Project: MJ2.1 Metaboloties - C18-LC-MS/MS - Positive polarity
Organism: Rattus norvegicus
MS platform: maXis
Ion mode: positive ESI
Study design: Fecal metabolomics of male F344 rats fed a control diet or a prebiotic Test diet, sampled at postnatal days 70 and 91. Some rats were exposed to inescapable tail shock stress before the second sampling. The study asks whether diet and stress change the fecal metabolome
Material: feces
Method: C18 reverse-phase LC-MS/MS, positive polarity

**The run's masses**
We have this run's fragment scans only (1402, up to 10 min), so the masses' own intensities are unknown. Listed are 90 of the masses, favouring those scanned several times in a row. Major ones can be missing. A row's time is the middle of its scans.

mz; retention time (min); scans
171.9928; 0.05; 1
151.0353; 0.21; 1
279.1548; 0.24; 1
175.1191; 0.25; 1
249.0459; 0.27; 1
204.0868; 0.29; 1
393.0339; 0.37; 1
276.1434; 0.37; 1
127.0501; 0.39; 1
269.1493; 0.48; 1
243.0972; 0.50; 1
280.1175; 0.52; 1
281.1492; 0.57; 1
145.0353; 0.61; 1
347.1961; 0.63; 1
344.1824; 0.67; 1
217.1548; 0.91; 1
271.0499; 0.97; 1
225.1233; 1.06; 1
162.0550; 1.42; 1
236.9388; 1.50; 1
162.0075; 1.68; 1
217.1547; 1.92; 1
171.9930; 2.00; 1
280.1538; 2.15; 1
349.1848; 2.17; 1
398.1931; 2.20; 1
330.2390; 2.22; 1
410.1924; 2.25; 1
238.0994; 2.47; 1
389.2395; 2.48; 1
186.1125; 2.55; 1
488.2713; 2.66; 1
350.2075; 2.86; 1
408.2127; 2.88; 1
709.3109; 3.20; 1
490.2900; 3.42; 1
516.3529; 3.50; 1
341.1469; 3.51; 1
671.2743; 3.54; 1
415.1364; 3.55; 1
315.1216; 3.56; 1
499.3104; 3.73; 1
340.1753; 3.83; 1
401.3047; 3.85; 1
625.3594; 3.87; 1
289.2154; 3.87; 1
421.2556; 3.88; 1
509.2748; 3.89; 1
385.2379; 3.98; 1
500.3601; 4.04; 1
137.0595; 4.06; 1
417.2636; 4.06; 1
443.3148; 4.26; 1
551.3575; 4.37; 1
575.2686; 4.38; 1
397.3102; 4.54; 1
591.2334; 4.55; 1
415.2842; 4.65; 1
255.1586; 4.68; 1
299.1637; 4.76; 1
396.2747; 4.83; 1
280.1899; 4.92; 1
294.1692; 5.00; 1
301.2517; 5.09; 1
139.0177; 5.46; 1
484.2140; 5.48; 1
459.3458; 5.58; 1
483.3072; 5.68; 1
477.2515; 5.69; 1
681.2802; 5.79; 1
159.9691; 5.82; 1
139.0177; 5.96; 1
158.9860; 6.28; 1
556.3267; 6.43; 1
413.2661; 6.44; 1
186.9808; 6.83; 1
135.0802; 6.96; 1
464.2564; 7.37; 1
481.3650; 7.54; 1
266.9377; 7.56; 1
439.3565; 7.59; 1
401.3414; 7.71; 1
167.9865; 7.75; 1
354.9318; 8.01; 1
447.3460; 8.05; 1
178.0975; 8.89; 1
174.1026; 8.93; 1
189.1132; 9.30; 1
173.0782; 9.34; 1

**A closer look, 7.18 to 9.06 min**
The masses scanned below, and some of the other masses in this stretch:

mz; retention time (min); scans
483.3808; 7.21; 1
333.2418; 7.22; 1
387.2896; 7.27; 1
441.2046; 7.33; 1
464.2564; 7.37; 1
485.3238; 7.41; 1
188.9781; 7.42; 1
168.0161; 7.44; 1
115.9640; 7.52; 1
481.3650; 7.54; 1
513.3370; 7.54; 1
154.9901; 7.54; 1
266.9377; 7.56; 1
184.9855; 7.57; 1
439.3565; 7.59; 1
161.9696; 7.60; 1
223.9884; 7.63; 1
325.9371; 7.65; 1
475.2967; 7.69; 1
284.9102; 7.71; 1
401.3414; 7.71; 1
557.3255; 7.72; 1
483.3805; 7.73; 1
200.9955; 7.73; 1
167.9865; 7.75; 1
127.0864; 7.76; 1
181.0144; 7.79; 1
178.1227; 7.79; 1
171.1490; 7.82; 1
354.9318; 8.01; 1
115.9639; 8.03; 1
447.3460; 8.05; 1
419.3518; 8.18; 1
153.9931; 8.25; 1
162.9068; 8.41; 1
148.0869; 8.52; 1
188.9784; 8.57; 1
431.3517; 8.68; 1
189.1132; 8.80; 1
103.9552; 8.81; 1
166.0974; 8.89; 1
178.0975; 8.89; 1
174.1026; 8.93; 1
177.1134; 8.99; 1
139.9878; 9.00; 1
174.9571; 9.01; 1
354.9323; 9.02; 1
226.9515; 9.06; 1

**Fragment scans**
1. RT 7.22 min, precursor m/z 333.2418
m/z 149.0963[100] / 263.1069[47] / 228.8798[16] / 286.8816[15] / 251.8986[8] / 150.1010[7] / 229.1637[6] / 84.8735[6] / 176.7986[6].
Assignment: Ion formula probably C21H33O3+. Estimated probability 0.71.
Peak assignments: m/z 149.0963 C10H13O+

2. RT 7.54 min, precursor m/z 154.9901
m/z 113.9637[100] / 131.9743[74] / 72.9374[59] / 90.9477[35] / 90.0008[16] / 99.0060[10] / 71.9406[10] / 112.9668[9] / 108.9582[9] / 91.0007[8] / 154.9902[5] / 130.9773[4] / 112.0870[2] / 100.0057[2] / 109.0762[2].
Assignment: Reads as inorganic or metal-containing ion. Estimated probability 0.80.

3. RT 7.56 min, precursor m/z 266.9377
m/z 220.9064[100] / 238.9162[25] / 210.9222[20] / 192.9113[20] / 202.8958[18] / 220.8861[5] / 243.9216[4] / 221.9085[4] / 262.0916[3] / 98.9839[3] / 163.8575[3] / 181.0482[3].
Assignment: Reads as inorganic or metal-containing ion. Estimated probability 0.80.

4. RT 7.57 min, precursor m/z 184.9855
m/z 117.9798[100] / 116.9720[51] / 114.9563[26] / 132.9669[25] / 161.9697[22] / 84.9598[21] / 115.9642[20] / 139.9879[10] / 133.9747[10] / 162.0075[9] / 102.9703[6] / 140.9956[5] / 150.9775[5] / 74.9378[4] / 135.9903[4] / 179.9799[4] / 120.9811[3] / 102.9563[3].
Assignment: Reads as inorganic or metal-containing ion. Estimated probability 0.80.

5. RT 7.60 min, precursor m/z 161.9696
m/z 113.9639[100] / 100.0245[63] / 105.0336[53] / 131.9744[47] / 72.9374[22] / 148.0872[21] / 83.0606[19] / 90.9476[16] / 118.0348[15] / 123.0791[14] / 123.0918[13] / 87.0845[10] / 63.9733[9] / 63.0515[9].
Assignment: Unassigned.

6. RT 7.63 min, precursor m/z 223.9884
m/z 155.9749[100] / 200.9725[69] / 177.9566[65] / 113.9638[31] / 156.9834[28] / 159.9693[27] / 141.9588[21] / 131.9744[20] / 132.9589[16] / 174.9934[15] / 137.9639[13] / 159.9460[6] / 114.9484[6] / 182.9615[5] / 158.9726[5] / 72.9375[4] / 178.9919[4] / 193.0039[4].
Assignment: Reads as inorganic or metal-containing ion. Estimated probability 0.80.

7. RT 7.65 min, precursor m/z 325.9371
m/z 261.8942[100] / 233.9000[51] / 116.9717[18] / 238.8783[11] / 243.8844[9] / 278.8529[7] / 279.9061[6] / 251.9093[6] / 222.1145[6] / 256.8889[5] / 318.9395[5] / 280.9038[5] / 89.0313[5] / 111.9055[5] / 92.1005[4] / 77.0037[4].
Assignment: Reads as inorganic or metal-containing ion. Estimated probability 0.80.

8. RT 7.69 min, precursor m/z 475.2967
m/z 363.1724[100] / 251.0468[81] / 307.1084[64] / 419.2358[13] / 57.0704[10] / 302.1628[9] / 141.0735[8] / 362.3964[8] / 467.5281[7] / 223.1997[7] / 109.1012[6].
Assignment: Tentatively bis(2,4-ditert-butylphenyl) hydrogen phosphate, CC(C)(C)c1ccc(OP(=O)(O)Oc2ccc(C(C)(C)C)cc2C(C)(C)C)c(C(C)(C)C)c1 (C28H43O4P, [M+H]+). Estimated probability 0.58. Class: Organic phosphoric acids and derivatives.
Candidates for C28H43O4P [M+H]+, with the chance of each: bis(2,4-ditert-butylphenyl) hydrogen phosphate, CC(C)(C)c1ccc(OP(=O)(O)Oc2ccc(C(C)(C)C)cc2C(C)(C)C)c(C(C)(C)C)c1, p=0.58; none of these, p=0.42
Peak assignments: m/z 419.2358 C24H36O4P+ (loss of C4H8); m/z 363.1724 C20H28O4P+; m/z 307.1084 C16H20O4P+; m/z 251.0468 C12H12O4P+; m/z 109.1012 C8H13+; m/z 57.0704 C4H9+

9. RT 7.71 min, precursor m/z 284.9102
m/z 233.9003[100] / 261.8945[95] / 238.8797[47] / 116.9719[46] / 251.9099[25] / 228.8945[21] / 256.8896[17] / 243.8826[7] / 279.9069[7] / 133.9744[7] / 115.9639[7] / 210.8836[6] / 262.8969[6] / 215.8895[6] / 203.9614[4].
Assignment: Reads as inorganic or metal-containing ion. Estimated probability 0.80.

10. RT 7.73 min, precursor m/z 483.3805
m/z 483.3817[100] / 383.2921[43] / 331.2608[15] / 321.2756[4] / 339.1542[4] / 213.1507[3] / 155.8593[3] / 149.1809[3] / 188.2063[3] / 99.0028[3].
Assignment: Ion formula probably C30H52NaO3+. Estimated probability 0.73.
Candidates for C30H52O3 [M+Na]+, with the chance of each: Protopanaxadiol, CC(C)=CCCC(C)(O)C1CCC2(C)C1C(O)CC1C3(C)CCC(O)C(C)(C)C3CCC12C, p=0.14; Panaxadiol, CC1(C)CCCC(C)(C2CCC3(C)C2C(O)CC2C4(C)CCC(O)C(C)(C)C4CCC23C)O1, p=0.05; none of these, p=0.81
Peak assignments: m/z 483.3817 C30H52NaO3+ (precursor); m/z 383.2921 C24H40NaO2+; m/z 331.2608 C20H36NaO2+; m/z 321.2756 C19H38NaO2+

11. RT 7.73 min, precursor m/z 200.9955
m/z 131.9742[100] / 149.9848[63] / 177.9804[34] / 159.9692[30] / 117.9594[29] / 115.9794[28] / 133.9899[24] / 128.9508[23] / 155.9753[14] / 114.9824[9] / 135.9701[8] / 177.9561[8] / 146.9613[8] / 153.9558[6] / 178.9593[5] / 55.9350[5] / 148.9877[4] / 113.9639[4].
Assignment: Reads as inorganic or metal-containing ion. Estimated probability 0.80.

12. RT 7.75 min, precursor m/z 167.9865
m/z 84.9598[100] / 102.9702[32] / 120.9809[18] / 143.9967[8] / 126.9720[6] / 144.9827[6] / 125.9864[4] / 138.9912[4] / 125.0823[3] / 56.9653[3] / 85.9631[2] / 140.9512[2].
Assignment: Reads as inorganic or metal-containing ion. Estimated probability 0.80.

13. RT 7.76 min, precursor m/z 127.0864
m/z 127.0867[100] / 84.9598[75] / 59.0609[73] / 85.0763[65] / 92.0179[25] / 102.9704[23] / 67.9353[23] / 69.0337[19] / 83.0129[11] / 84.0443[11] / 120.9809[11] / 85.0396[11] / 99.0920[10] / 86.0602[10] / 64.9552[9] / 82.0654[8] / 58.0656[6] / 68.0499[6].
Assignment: Likely formula C6H10N2O ([M+H]+, ion C6H11N2O+). Estimated probability 0.87.
Candidates for C6H10N2O [M+H]+, with the chance of each: 2,4-dimethyl-4,5-dihydro-1H-pyrimidin-6-one, CC1=NC(C)CC(=O)N1, p=0.40; 1,4-dimethyl-4,5-dihydropyrimidin-6-one, CC1CC(=O)N(C)C=N1, p=0.05; none of these, p=0.55
Peak assignments: m/z 127.0867 C6H11N2O+ (precursor); m/z 99.0920 C5H11N2+ (loss of CO); m/z 86.0602 C4H8NO+ (loss of C2H3N); m/z 85.0763 C4H9N2+ (loss of C2H2O); m/z 85.0396 C3H5N2O+ (loss of C3H6); m/z 84.0443 C4H6NO+ (loss of C2H5N); m/z 82.0654 C5H8N+ (loss of CH3NO); m/z 69.0337 C4H5O+ (loss of C2H6N2); m/z 68.0499 C4H6N+ (loss of C2H5NO); m/z 59.0609 C2H7N2+ (loss of C4H4O); m/z 58.0656 C3H8N+ (loss of C3H3NO)

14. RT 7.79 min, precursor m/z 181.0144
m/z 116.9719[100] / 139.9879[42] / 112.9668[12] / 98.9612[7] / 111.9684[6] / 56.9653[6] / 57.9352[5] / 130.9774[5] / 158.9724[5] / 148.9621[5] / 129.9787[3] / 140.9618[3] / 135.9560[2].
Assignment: Reads as inorganic or metal-containing ion. Estimated probability 0.80.

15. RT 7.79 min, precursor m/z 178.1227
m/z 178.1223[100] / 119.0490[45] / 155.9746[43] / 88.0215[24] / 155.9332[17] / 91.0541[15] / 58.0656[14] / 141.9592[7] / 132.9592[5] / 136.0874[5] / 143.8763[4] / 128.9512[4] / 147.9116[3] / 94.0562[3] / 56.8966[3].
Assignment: The ion is C11H16NO+.

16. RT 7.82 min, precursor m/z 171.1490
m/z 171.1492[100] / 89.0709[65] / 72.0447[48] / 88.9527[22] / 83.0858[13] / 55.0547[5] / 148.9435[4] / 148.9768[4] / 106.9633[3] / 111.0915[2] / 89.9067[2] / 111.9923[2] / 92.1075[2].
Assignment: Likely formula C9H18N2O ([M+H]+, ion C9H19N2O+). Estimated probability 0.89.
Candidates for C9H18N2O [M+H]+, with the chance of each: 3-Cyclohexyl-1,1-dimethylurea, CN(C)C(=O)NC1CCCCC1, p=0.28; none of these, p=0.72
Peak assignments: m/z 171.1492 C9H19N2O+ (precursor); m/z 89.0709 C3H9N2O+ (loss of C6H10); m/z 83.0858 C6H11+ (loss of C3H8N2O); m/z 72.0447 C3H6NO+ (loss of C6H13N); m/z 55.0547 C4H7+

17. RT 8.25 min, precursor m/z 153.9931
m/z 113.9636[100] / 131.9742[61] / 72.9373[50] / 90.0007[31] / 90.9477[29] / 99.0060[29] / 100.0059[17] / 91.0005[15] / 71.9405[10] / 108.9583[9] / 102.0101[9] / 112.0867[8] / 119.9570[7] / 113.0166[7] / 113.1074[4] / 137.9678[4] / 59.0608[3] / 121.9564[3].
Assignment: Probably not a sample metabolite as such: iron adduct ion, FeC3H6N4+. Estimated probability 0.92.

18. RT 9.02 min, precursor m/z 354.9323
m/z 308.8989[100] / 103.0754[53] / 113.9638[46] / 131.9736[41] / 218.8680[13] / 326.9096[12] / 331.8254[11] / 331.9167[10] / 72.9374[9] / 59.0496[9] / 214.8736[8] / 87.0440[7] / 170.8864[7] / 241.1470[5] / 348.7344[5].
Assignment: Reads as inorganic or metal-containing ion. Estimated probability 0.80.

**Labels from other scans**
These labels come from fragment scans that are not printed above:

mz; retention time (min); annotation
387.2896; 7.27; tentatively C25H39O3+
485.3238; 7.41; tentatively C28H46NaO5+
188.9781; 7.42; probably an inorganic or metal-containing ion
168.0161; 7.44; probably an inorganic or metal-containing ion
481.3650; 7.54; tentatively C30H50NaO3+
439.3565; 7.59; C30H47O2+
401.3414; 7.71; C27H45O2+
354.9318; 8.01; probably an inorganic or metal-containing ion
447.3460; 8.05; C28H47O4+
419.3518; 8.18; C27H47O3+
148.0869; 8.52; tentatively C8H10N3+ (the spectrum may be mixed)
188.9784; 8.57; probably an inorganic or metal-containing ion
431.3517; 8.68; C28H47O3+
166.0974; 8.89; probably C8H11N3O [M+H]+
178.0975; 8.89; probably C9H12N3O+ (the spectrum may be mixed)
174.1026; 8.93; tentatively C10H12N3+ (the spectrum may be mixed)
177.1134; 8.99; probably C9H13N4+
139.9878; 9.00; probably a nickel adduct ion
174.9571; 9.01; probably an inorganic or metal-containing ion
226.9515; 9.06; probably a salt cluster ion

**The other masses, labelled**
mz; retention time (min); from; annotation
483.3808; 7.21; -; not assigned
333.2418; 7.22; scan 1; tentatively C21H33O3+
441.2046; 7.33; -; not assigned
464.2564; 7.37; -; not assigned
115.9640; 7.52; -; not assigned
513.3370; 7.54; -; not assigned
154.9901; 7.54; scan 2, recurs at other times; probably an inorganic or metal-containing ion (perhaps background, or a peak's tail)
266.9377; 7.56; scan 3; probably an inorganic or metal-containing ion
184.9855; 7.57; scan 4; probably an inorganic or metal-containing ion
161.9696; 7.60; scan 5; not assigned
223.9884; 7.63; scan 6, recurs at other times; probably an inorganic or metal-containing ion (perhaps background, or a peak's tail)
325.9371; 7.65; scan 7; probably an inorganic or metal-containing ion
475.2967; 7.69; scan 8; tentatively bis(2,4-ditert-butylphenyl) hydrogen phosphate, C28H43O4P [M+H]+, usually a lab contaminant
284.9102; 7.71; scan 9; probably an inorganic or metal-containing ion
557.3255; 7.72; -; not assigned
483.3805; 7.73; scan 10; tentatively C30H52NaO3+
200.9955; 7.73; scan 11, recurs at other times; probably an inorganic or metal-containing ion (perhaps background, or a peak's tail)
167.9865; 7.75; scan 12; probably an inorganic or metal-containing ion
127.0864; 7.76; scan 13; probably C6H10N2O [M+H]+
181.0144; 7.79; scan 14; probably an inorganic or metal-containing ion
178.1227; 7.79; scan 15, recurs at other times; probably C11H16NO+ (perhaps background, or a peak's tail)
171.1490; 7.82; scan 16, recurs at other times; probably C9H18N2O [M+H]+ (perhaps background, or a peak's tail)
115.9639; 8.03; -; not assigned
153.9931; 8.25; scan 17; probably an iron adduct ion
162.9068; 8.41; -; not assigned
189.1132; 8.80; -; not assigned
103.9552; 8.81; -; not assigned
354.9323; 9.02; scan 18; probably an inorganic or metal-containing ion